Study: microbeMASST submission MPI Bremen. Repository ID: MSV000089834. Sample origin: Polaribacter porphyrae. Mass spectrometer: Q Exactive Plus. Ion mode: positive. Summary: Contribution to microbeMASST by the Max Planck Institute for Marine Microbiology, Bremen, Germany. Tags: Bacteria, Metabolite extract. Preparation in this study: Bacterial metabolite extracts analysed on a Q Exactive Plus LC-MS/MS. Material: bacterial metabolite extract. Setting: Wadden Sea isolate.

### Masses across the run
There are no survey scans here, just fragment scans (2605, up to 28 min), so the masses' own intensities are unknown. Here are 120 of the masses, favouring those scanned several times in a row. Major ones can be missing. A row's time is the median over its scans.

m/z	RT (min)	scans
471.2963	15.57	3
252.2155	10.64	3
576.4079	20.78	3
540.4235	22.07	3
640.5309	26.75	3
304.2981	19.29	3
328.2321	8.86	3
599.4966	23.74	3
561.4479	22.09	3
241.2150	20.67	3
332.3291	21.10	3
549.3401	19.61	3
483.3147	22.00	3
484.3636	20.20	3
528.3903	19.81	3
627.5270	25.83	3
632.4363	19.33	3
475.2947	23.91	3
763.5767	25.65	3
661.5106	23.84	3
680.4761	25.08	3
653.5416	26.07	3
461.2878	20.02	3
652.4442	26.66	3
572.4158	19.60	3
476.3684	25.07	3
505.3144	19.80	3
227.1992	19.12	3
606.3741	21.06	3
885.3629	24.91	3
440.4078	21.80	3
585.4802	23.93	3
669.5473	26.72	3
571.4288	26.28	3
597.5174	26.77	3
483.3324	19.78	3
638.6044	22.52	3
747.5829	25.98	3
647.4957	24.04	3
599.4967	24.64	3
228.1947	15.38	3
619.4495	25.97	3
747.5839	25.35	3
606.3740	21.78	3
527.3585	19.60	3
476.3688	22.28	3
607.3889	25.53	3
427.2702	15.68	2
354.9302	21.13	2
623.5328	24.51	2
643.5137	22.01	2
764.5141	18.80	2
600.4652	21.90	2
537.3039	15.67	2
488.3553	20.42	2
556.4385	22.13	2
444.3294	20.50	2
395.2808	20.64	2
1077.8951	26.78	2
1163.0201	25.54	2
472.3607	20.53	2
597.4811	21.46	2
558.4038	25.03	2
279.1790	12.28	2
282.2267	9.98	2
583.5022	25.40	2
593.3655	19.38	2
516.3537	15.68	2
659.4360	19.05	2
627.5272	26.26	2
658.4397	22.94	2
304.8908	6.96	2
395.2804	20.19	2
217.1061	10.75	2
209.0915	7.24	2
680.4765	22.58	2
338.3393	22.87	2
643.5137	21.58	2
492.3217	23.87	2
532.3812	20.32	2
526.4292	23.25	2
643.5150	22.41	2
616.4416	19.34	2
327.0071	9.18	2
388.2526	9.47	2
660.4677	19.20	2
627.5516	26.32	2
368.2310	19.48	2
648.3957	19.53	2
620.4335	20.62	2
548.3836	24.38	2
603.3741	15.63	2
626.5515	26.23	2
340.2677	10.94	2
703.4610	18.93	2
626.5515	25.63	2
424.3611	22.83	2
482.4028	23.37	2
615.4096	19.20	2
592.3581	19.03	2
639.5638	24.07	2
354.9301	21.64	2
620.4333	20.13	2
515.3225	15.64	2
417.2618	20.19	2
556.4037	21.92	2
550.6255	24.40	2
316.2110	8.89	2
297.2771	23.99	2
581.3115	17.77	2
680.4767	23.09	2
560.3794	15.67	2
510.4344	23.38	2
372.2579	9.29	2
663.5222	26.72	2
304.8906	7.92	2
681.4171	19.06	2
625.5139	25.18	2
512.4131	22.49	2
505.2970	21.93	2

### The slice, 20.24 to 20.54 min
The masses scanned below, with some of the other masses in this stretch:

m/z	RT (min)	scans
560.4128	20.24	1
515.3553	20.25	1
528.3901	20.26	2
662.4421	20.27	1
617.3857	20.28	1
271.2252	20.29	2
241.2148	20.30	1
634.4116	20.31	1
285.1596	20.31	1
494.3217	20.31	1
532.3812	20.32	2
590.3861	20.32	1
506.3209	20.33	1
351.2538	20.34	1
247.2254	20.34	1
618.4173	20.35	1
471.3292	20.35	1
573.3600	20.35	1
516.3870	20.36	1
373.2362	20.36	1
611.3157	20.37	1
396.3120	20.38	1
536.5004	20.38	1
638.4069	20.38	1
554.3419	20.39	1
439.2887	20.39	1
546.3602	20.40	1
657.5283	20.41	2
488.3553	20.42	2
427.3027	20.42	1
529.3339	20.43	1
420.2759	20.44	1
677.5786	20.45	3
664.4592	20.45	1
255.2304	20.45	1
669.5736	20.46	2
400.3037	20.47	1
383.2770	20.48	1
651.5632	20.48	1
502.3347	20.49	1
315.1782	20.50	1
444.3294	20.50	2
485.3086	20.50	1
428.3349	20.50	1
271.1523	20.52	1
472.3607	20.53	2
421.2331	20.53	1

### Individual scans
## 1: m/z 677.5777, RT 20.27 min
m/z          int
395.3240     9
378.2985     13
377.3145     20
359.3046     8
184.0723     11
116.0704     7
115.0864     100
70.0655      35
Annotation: Tentatively CCCC=CCC=CCCCCCCCC(=O)OC(CCCCCCCCCCC)CCCCCCCC(=O)NC(CCCN)C(=O)O or a related isomer (C41H76N2O5, [M+H]+).
Fragment ions: 378.2985: C23H40NO3+ | 377.3145: C23H41N2O2+ | 359.3046: C23H39N2O+ | 116.0704: C5H10NO2+ | 115.0864: C5H11N2O+ | 70.0655: C4H8N+

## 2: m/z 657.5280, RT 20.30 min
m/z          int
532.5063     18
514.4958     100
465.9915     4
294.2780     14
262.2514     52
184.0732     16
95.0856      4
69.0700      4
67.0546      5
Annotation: Ion formula probably C37H74N2O5P+.
Fragment ions: 532.5063: C35H66NO2+ | 514.4958: C35H64NO+ | 294.2780: C19H36NO+ | 262.2514: C18H32N+ | 184.0732: C5H15NO4P+ | 95.0856: C7H11+ | 69.0700: C5H9+ | 67.0546: C5H7+
Structure candidates for C37H73N2O5P [M+H]+, most likely first: CCCCCCCCCC=CCCC=CC(O)C(COP(=O)(O)CCN)NC(=O)CCCCCCCCCCCCCCCC (in silico) (0.16) | something else (0.84)

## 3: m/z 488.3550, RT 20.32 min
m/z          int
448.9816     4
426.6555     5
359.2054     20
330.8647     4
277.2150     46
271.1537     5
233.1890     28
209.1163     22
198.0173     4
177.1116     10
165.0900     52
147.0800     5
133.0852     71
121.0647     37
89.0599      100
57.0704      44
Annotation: [M+NH4]+ of C26H46O7, probably CC(C)(C)CC(C)(C)c1ccc(OCCOCCOCCOCCOCCOCCO)cc1.
Fragment ions: 359.2054: C18H31O7+ | 271.1537: C14H23O5+ | 233.1890: C16H25O+ | 209.1163: C12H17O3+ | 165.0900: C10H13O2+ | 147.0800: C10H11O+ | 121.0647: C8H9O+ | 57.0704: C4H9+
Structure candidates for C26H46O7 [M+NH4]+, most likely first: CC(C)(C)CC(C)(C)c1ccc(OCCOCCOCCOCCOCCOCCO)cc1 (0.77) | something else (0.23)

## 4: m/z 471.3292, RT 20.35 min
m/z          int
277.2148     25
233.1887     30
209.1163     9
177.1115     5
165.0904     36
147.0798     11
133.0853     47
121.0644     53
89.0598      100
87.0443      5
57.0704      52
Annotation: Elutes with scan 3, and the two masses fit one molecule, C26H46O7, as [M+NH4]+ there and [M+H]+ here. [M+H]+ of C26H46O7, probably CC(C)(C)CC(C)(C)c1ccc(OCCOCCOCCOCCOCCOCCO)cc1. Likely class: Benzene and substituted derivatives.
Fragment ions: 277.2148: C18H29O2+ | 233.1887: C16H25O+ | 209.1163: C12H17O3+ | 165.0904: C10H13O2+ | 147.0798: C10H11O+ | 121.0644: C8H9O+ | 87.0443: C4H7O2+ | 57.0704: C4H9+
Structure candidates for C26H46O7 [M+H]+, most likely first: CC(C)(C)CC(C)(C)c1ccc(OCCOCCOCCOCCOCCOCCO)cc1 (0.77) | something else (0.23)

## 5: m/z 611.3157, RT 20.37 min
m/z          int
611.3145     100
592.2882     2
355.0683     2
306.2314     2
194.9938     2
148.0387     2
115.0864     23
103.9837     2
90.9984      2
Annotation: Composition C30H52KO10+; not identified further. Another ion of the same compound would help confirm this.

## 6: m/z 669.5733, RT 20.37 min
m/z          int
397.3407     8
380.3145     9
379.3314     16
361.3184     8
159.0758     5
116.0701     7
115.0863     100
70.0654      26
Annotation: Ion C39H77N2O6+, likely [M+H]+ of C39H76N2O6; structure open. Likely class: Carboxylic acids and derivatives.
Fragment ions: 397.3407: C23H45N2O3+ | 380.3145: C23H42NO3+ | 379.3314: C23H43N2O2+ | 159.0758: C6H11N2O3+ | 116.0701: C5H10NO2+ | 115.0863: C5H11N2O+ | 70.0654: C4H8N+
Structure candidates for C39H76N2O6 [M+H]+, most likely first: CCCCCCCCCCCCCCCC(CC(=O)NC(CCCN)C(=O)O)OC(=O)CC(O)CCCCCCCCCCCCC (in silico) (0.06) | CC(C)CCCCCCCCCCCC(O)CC(=O)OC(CCCCCCCCCCCC(C)C)CC(=O)NC(CCCN)C(=O)O (in silico) (0.04) | something else (0.90)

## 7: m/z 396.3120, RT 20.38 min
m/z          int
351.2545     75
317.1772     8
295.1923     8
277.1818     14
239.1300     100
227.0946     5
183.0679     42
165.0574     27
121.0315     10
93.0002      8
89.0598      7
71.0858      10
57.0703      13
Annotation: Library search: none. No confident formula. Neutral losses: C2H7N to 351.2545. Small ions: 89.0598 C4H9O2+, 71.0858 C5H11+.

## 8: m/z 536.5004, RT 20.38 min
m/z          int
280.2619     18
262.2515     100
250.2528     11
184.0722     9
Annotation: Ion C34H66NO3+, likely [M+H]+ of C34H65NO3; structure open.
Fragment ions: 262.2515: C18H32N+ | 250.2528: C17H32N+

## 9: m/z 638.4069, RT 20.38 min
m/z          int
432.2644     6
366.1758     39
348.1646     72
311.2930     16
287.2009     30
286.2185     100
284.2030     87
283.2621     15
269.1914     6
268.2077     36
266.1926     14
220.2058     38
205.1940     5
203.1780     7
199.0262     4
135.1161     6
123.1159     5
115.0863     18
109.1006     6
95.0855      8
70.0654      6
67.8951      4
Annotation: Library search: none. No confident formula. Small ions: 135.1161 C10H15+, 115.0863 C5H11N2O+, 109.1006 C8H13+, 95.0855 C7H11+, 70.0654 C4H8N+.

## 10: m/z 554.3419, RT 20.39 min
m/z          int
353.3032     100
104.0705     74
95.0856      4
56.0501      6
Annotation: Ion formula probably C28H53KNO7+. Another ion of the same compound would help confirm this.
Fragment ions: 353.3032: C22H41O3+ | 104.0705: C4H10NO2+ | 95.0856: C7H11+ | 56.0501: C3H6N+

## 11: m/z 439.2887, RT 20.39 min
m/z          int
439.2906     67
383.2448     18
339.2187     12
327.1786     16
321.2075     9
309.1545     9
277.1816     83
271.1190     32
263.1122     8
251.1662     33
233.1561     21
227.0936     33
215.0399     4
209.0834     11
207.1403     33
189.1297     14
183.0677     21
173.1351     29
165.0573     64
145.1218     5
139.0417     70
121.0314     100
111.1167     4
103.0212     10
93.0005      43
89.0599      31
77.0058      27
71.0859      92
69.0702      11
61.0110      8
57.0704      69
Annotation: Ion C22H47O4S2+, likely [M+H]+ of C22H46O4S2; structure open.
Fragment ions: 439.2906: C22H47O4S2+ (precursor) | 309.1545: C14H29O3S2+ | 251.1662: C12H27O3S+ | 233.1561: C12H25O2S+ | 215.0399: C6H15O4S2+ | 209.0834: C8H17O4S+ | 207.1403: C10H23O2S+ | 189.1297: C10H21OS+ | 183.0677: C6H15O4S+ | 173.1351: C10H21S+ | 165.0573: C6H13O3S+ | 145.1218: C8H17O2+ | 139.0417: C4H11O3S+ | 121.0314: C4H9O2S+ | 111.1167: C8H15+ | 103.0212: C4H7OS+ | 93.0005: C2H5O2S+ | 77.0058: C2H5OS+ | 71.0859: C5H11+ | 69.0702: C5H9+ | 61.0110: C2H5S+ | 57.0704: C4H9+
Structure candidates for C22H46O4S2 [M+H]+, most likely first: 1-[2-[2-(2-octylsulfinylethoxy)ethoxy]ethylsulfinyl]octane, CCCCCCCCS(=O)CCOCCOCCS(=O)CCCCCCCC (0.34) | something else (0.66)

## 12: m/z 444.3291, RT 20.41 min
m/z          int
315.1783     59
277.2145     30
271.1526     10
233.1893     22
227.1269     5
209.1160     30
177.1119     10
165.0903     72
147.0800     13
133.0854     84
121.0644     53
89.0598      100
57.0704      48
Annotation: [M+NH4]+ of C24H42O6, probably CC(C)(C)CC(C)(C)c1ccc(OCCOCCOCCOCCOCCO)cc1.
Fragment ions: 271.1526: C14H23O5+ | 233.1893: C16H25O+ | 227.1269: C12H19O4+ | 209.1160: C12H17O3+ | 165.0903: C10H13O2+ | 147.0800: C10H11O+ | 121.0644: C8H9O+ | 57.0704: C4H9+
Structure candidates for C24H42O6 [M+NH4]+, most likely first: CC(C)(C)CC(C)(C)c1ccc(OCCOCCOCCOCCOCCO)cc1 (0.77) | something else (0.23)

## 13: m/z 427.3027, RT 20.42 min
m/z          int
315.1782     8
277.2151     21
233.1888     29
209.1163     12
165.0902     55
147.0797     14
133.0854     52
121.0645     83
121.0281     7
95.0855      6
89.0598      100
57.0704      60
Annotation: Appears at about the same time as scan 12, and the two masses fit one molecule, C24H42O6, as [M+NH4]+ there and [M+H]+ here. [M+H]+ of C24H42O6; best candidate, uncertain: CC(C)(C)CC(C)(C)c1ccc(OCCOCCOCCOCCOCCO)cc1.
Fragment ions: 277.2151: C18H29O2+ | 233.1888: C16H25O+ | 209.1163: C12H17O3+ | 165.0902: C10H13O2+ | 147.0797: C10H11O+ | 121.0645: C8H9O+ | 121.0281: C7H5O2+ | 95.0855: C7H11+ | 57.0704: C4H9+
Structure candidates for C24H42O6 [M+H]+, most likely first: CC(C)(C)CC(C)(C)c1ccc(OCCOCCOCCOCCOCCO)cc1 (0.69) | something else (0.31)

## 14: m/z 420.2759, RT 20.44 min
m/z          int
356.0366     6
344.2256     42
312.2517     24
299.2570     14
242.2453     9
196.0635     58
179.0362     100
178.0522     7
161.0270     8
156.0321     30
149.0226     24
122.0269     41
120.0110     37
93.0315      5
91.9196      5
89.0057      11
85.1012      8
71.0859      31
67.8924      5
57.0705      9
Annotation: Ion C21H42NO5S+, likely [M+H]+ of C21H41NO5S; structure open. Likely class: Carboxylic acids and derivatives.
Fragment ions: 344.2256: C18H34NO3S+ (C3H8O2 lost) | 312.2517: C18H34NO3+ | 299.2570: C18H35O3+ | 196.0635: C6H14NO4S+ | 178.0522: C6H12NO3S+ | 161.0270: C6H9O3S+ | 156.0321: C3H10NO4S+ | 149.0226: C8H5O3+ | 122.0269: C3H8NO2S+ | 120.0110: C3H6NO2S+ | 89.0057: C3H5OS+ | 85.1012: C6H13+ | 71.0859: C5H11+ | 57.0705: C4H9+
Structure candidates for C21H41NO5S [M+H]+, most likely first: CCCCCCCCCCCCCCC(=O)NC(CSCC(O)CO)C(=O)O (in silico) (0.23) | something else (0.77)

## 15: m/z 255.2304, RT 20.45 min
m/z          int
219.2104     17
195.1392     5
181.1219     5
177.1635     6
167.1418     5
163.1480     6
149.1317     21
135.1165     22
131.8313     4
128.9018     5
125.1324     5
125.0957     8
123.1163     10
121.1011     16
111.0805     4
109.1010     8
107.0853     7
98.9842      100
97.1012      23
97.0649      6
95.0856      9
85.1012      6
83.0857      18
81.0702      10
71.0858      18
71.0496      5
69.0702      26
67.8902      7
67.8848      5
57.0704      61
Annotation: Composition C16H31O2+; not identified further.
Fragment ions: 219.2104: C16H27+ (2 H2O lost) | 177.1635: C13H21+ | 167.1418: C11H19O+ (C5H12O lost) | 135.1165: C10H15+ | 125.1324: C9H17+ | 125.0957: C8H13O+ | 123.1163: C9H15+ | 121.1011: C9H13+ | 111.0805: C7H11O+ | 109.1010: C8H13+ | 107.0853: C8H11+ | 97.1012: C7H13+ | 97.0649: C6H9O+ | 95.0856: C7H11+ | 85.1012: C6H13+ | 83.0857: C6H11+ | 81.0702: C6H9+ | 71.0858: C5H11+ | 71.0496: C4H7O+ | 69.0702: C5H9+ | 57.0704: C4H9+

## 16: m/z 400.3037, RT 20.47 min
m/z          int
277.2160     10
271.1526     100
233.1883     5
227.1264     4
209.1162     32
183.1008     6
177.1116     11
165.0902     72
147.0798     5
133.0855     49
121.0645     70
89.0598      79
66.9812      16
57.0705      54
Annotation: [M+NH4]+ of C22H38O5, probably Triton X-45(n=4), CC(C)(C)CC(C)(C)c1ccc(OCCOCCOCCOCCO)cc1.
Fragment ions: 271.1526: C14H23O5+ | 227.1264: C12H19O4+ | 209.1162: C12H17O3+ | 183.1008: C10H15O3+ | 165.0902: C10H13O2+ | 147.0798: C10H11O+ | 121.0645: C8H9O+ | 57.0705: C4H9+
Structure candidates for C22H38O5 [M+NH4]+, most likely first: Triton X-45(n=4), CC(C)(C)CC(C)(C)c1ccc(OCCOCCOCCOCCO)cc1 (0.79) | something else (0.21)

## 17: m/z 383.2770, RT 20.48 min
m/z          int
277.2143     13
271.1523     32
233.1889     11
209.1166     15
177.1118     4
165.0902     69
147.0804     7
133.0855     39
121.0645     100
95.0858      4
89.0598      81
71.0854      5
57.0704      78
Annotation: Comes out with scan 16, and together they fit one molecule, C22H38O5, as [M+NH4]+ there and [M+H]+ here. [M+H]+ of C22H38O5, probably Triton X-45(n=4), CC(C)(C)CC(C)(C)c1ccc(OCCOCCOCCOCCO)cc1. Likely class: Benzene and substituted derivatives.
Fragment ions: 233.1889: C16H25O+ | 209.1166: C12H17O3+ | 165.0902: C10H13O2+ | 147.0804: C10H11O+ | 121.0645: C8H9O+ | 95.0858: C7H11+ | 71.0854: C5H11+ | 57.0704: C4H9+
Structure candidates for C22H38O5 [M+H]+, most likely first: Triton X-45(n=4), CC(C)(C)CC(C)(C)c1ccc(OCCOCCOCCOCCO)cc1 (0.77) | something else (0.23)

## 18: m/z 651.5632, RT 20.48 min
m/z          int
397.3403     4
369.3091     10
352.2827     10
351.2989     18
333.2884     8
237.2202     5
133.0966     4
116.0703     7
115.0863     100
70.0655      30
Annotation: Ion C39H75N2O5+, likely [M+H]+ of C39H74N2O5; structure open.
Fragment ions: 352.2827: C21H38NO3+ | 351.2989: C21H39N2O2+ | 333.2884: C21H37N2O+ | 237.2202: C16H29O+ | 133.0966: C5H13N2O2+ | 116.0703: C5H10NO2+ | 115.0863: C5H11N2O+ | 70.0655: C4H8N+
Structure candidates for C39H74N2O5 [M+H]+, most likely first: CCCCCCCCC=CCCCCCCCC(=O)OC(CCCCCCCCCCCCC)CC(=O)NC(CCCN)C(=O)O (in silico) (0.09) | CCCCCCCCC=CCCCCCCCC(=O)OC(CCCCCCCC)CCCCCCC(=O)NC(CCCN)C(=O)O (0.07) | something else (0.84)

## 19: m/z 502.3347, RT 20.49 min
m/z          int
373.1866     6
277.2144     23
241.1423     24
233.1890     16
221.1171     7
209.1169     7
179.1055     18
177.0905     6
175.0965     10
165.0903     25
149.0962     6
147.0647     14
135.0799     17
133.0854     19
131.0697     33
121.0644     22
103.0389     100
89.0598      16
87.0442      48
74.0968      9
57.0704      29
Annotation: [M+NH4]+ of C26H44O8; best candidate, uncertain: CC(C)(C)CC(C)(C)c1ccc(OCCOCCOCCOCCOCCOCC(=O)O)cc1.
Fragment ions: 241.1423: C13H21O4+ | 233.1890: C16H25O+ | 221.1171: C13H17O3+ | 209.1169: C12H17O3+ | 179.1055: C11H15O2+ | 177.0905: C11H13O2+ | 175.0965: C8H15O4+ | 165.0903: C10H13O2+ | 149.0962: C10H13O+ | 147.0647: C6H11O4+ | 135.0799: C9H11O+ | 133.0854: C6H13O3+ | 131.0697: C6H11O3+ | 121.0644: C8H9O+ | 103.0389: C4H7O3+ | 89.0598: C4H9O2+ | 87.0442: C4H7O2+ | 57.0704: C4H9+
Structure candidates for C26H44O8 [M+NH4]+, most likely first: CC(C)(C)CC(C)(C)c1ccc(OCCOCCOCCOCCOCCOCC(=O)O)cc1 (0.58) | CCCCCCCCc1ccc(OCCOCCOCCOCCOCCOCC(=O)O)cc1 (0.12) | CCCCCC(C)(C)c1ccc(OCCOCCOCCOCCOCCOCC(=O)O)cc1 (0.03) | something else (0.27)

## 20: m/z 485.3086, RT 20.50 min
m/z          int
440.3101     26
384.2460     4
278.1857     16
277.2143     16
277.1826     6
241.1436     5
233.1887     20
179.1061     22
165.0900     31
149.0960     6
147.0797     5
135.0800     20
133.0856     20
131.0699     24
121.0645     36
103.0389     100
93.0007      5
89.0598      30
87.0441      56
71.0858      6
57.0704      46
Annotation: Appears at about the same time as scan 19, and the two masses fit one molecule, C26H44O8, as [M+NH4]+ there and [M+H]+ here. Without that clue: Tentatively CCCCCCCCc1ccc(OCCOCCOCCOCCOCCOCC(=O)O)cc1 or a related isomer (C26H44O8, [M+H]+).
Fragment ions: 241.1436: C13H21O4+ | 233.1887: C16H25O+ | 179.1061: C11H15O2+ | 165.0900: C10H13O2+ | 149.0960: C10H13O+ | 147.0797: C10H11O+ | 135.0800: C9H11O+ | 133.0856: C6H13O3+ | 131.0699: C6H11O3+ | 121.0645: C8H9O+ | 103.0389: C4H7O3+ | 89.0598: C4H9O2+ | 87.0441: C4H7O2+ | 71.0858: C5H11+ | 57.0704: C4H9+

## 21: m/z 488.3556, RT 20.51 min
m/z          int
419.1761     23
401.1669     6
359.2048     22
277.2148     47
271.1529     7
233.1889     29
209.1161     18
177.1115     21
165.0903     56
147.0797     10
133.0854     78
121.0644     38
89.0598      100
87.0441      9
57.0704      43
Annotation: [M+NH4]+ of C26H46O7, probably CC(C)(C)CC(C)(C)c1ccc(OCCOCCOCCOCCOCCOCCO)cc1.
Fragment ions: 359.2048: C18H31O7+ | 271.1529: C14H23O5+ | 233.1889: C16H25O+ | 209.1161: C12H17O3+ | 165.0903: C10H13O2+ | 147.0797: C10H11O+ | 121.0644: C8H9O+ | 87.0441: C4H7O2+ | 57.0704: C4H9+
Structure candidates for C26H46O7 [M+NH4]+, most likely first: CC(C)(C)CC(C)(C)c1ccc(OCCOCCOCCOCCOCCOCCO)cc1 (0.76) | something else (0.24)

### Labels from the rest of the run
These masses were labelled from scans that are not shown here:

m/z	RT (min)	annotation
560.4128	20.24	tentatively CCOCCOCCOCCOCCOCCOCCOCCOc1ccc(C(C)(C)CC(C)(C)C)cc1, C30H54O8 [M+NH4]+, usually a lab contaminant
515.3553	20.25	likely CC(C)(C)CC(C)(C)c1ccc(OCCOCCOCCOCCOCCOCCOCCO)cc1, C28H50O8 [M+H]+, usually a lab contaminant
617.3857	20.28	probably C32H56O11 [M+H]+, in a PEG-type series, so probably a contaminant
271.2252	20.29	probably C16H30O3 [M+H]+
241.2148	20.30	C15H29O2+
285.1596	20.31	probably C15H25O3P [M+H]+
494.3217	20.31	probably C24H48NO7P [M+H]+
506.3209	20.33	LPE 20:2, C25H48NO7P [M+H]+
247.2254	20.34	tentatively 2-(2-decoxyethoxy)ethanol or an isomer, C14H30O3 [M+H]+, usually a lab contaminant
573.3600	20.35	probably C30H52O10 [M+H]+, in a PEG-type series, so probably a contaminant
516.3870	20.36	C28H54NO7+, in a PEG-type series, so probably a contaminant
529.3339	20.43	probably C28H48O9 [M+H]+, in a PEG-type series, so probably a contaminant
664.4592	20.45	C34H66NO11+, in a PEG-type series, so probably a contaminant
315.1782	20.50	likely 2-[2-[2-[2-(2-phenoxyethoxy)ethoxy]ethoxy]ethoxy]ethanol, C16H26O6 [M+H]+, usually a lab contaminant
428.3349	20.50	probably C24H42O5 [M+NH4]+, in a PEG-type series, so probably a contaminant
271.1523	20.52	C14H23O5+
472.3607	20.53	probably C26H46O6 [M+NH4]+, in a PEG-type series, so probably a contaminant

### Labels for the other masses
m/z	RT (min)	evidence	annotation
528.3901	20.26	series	likely an ethoxylated polymer, in a series with steps of C2H4O
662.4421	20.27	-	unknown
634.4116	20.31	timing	probably [M+NH4]+ of the molecule that gives 617.3857 (C32H56O11), in a PEG-type series, so probably a contaminant
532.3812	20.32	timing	probably [M+NH4]+ of the molecule that gives 515.3553 (C28H50O8), usually a lab contaminant
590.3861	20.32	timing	probably [M+NH4]+ of the molecule that gives 573.3600 (C30H52O10), in a PEG-type series, so probably a contaminant
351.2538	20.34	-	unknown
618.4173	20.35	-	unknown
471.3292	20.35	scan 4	likely CC(C)(C)CC(C)(C)c1ccc(OCCOCCOCCOCCOCCOCCO)cc1, C26H46O7 [M+H]+, usually a lab contaminant
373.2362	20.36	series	likely an ethoxylated polymer, in a series with steps of C2H4O
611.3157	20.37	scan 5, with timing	probably [M+K]+ of the molecule that gives 573.3600 (C30H52O10), in a PEG-type series, so probably a contaminant
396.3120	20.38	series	likely an ethoxylated polymer, in a series with steps of C2H4O
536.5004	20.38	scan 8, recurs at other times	probably C34H65NO3 [M+H]+ (perhaps background, or a peak's tail)
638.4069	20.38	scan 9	unknown
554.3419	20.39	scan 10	tentatively C28H53KNO7+
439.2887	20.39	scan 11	probably C22H46O4S2 [M+H]+
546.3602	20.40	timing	probably [M+NH4]+ of the molecule that gives 529.3339 (C28H48O9), in a PEG-type series, so probably a contaminant
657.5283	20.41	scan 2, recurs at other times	tentatively C37H74N2O5P+ (perhaps background, or a peak's tail)
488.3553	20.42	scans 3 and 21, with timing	probably [M+NH4]+ of the molecule that gives 471.3292 (C26H46O7), usually a lab contaminant
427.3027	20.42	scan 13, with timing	probably [M+H]+ of the molecule that gives 444.3294 (likely CC(C)(C)CC(C)(C)c1ccc(OCCOCCOCCOCCOCCO)cc1), usually a lab contaminant
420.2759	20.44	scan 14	probably C21H41NO5S [M+H]+
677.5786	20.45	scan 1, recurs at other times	tentatively CCCC=CCC=CCCCCCCCC(=O)OC(CCCCCCCCCCC)CCCCCCCC(=O)NC(CCCN)C(=O)O or an isomer, C41H76N2O5 [M+H]+ (perhaps background, or a peak's tail)
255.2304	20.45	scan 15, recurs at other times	C16H31O2+ (perhaps background, or a peak's tail)
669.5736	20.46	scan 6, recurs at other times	probably C39H76N2O6 [M+H]+ (perhaps background, or a peak's tail)
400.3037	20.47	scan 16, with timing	probably [M+NH4]+ of the molecule that gives 383.2770 (likely Triton X-45(n=4)), usually a lab contaminant
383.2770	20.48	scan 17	likely Triton X-45(n=4), C22H38O5 [M+H]+, usually a lab contaminant
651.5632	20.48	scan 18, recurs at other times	probably C39H74N2O5 [M+H]+ (perhaps background, or a peak's tail)
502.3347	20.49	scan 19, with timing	tentatively CC(C)(C)CC(C)(C)c1ccc(OCCOCCOCCOCCOCCOCC(=O)O)cc1, C26H44O8 [M+NH4]+, usually a lab contaminant, though it may just be [M+NH4]+ of the molecule that gives 485.3086 (tentatively CCCCCCCCc1ccc(OCCOCCOCCOCCOCCOCC(=O)O)cc1 or an isomer), usually a lab contaminant
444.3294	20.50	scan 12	likely CC(C)(C)CC(C)(C)c1ccc(OCCOCCOCCOCCOCCO)cc1, C24H42O6 [M+NH4]+, usually a lab contaminant
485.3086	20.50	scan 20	tentatively CCCCCCCCc1ccc(OCCOCCOCCOCCOCCOCC(=O)O)cc1 or an isomer, C26H44O8 [M+H]+, usually a lab contaminant
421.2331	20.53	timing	probably [M+K]+ of the molecule that gives 383.2770 (likely Triton X-45(n=4)), usually a lab contaminant

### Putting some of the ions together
- At 20.25 min, 2 masses probably come from one molecule, likely CC(C)(C)CC(C)(C)c1ccc(OCCOCCOCCOCCOCCOCCOCCO)cc1 (C28H50O8), usually a lab contaminant: 515.3553 [M+H]+ and 532.3812 [M+NH4]+.
- At 20.28 min, 2 masses probably come from one molecule, C32H56O11, in a PEG-type series, so probably a contaminant: 617.3857 [M+H]+ and 634.4116 [M+NH4]+.
- At 20.35 min, 2 masses probably come from one molecule, likely CC(C)(C)CC(C)(C)c1ccc(OCCOCCOCCOCCOCCOCCO)cc1 (C26H46O7), usually a lab contaminant: 471.3292 [M+H]+ and 488.3553 [M+NH4]+.
- At 20.35 min, 3 masses probably come from one molecule, C30H52O10, in a PEG-type series, so probably a contaminant: 573.3600 [M+H]+, 590.3861 [M+NH4]+ and 611.3157 [M+K]+.
- At 20.43 min, 2 masses probably come from one molecule, C28H48O9, in a PEG-type series, so probably a contaminant: 529.3339 [M+H]+ and 546.3602 [M+NH4]+.
- At 20.48 min, 3 masses probably come from one molecule, likely Triton X-45(n=4) (C22H38O5), usually a lab contaminant: 383.2770 [M+H]+, 400.3037 [M+NH4]+ and 421.2331 [M+K]+.
- At 20.50 min, 2 masses probably come from one molecule, likely CC(C)(C)CC(C)(C)c1ccc(OCCOCCOCCOCCOCCO)cc1 (C24H42O6), usually a lab contaminant: 444.3294 [M+NH4]+ and 427.3027 [M+H]+.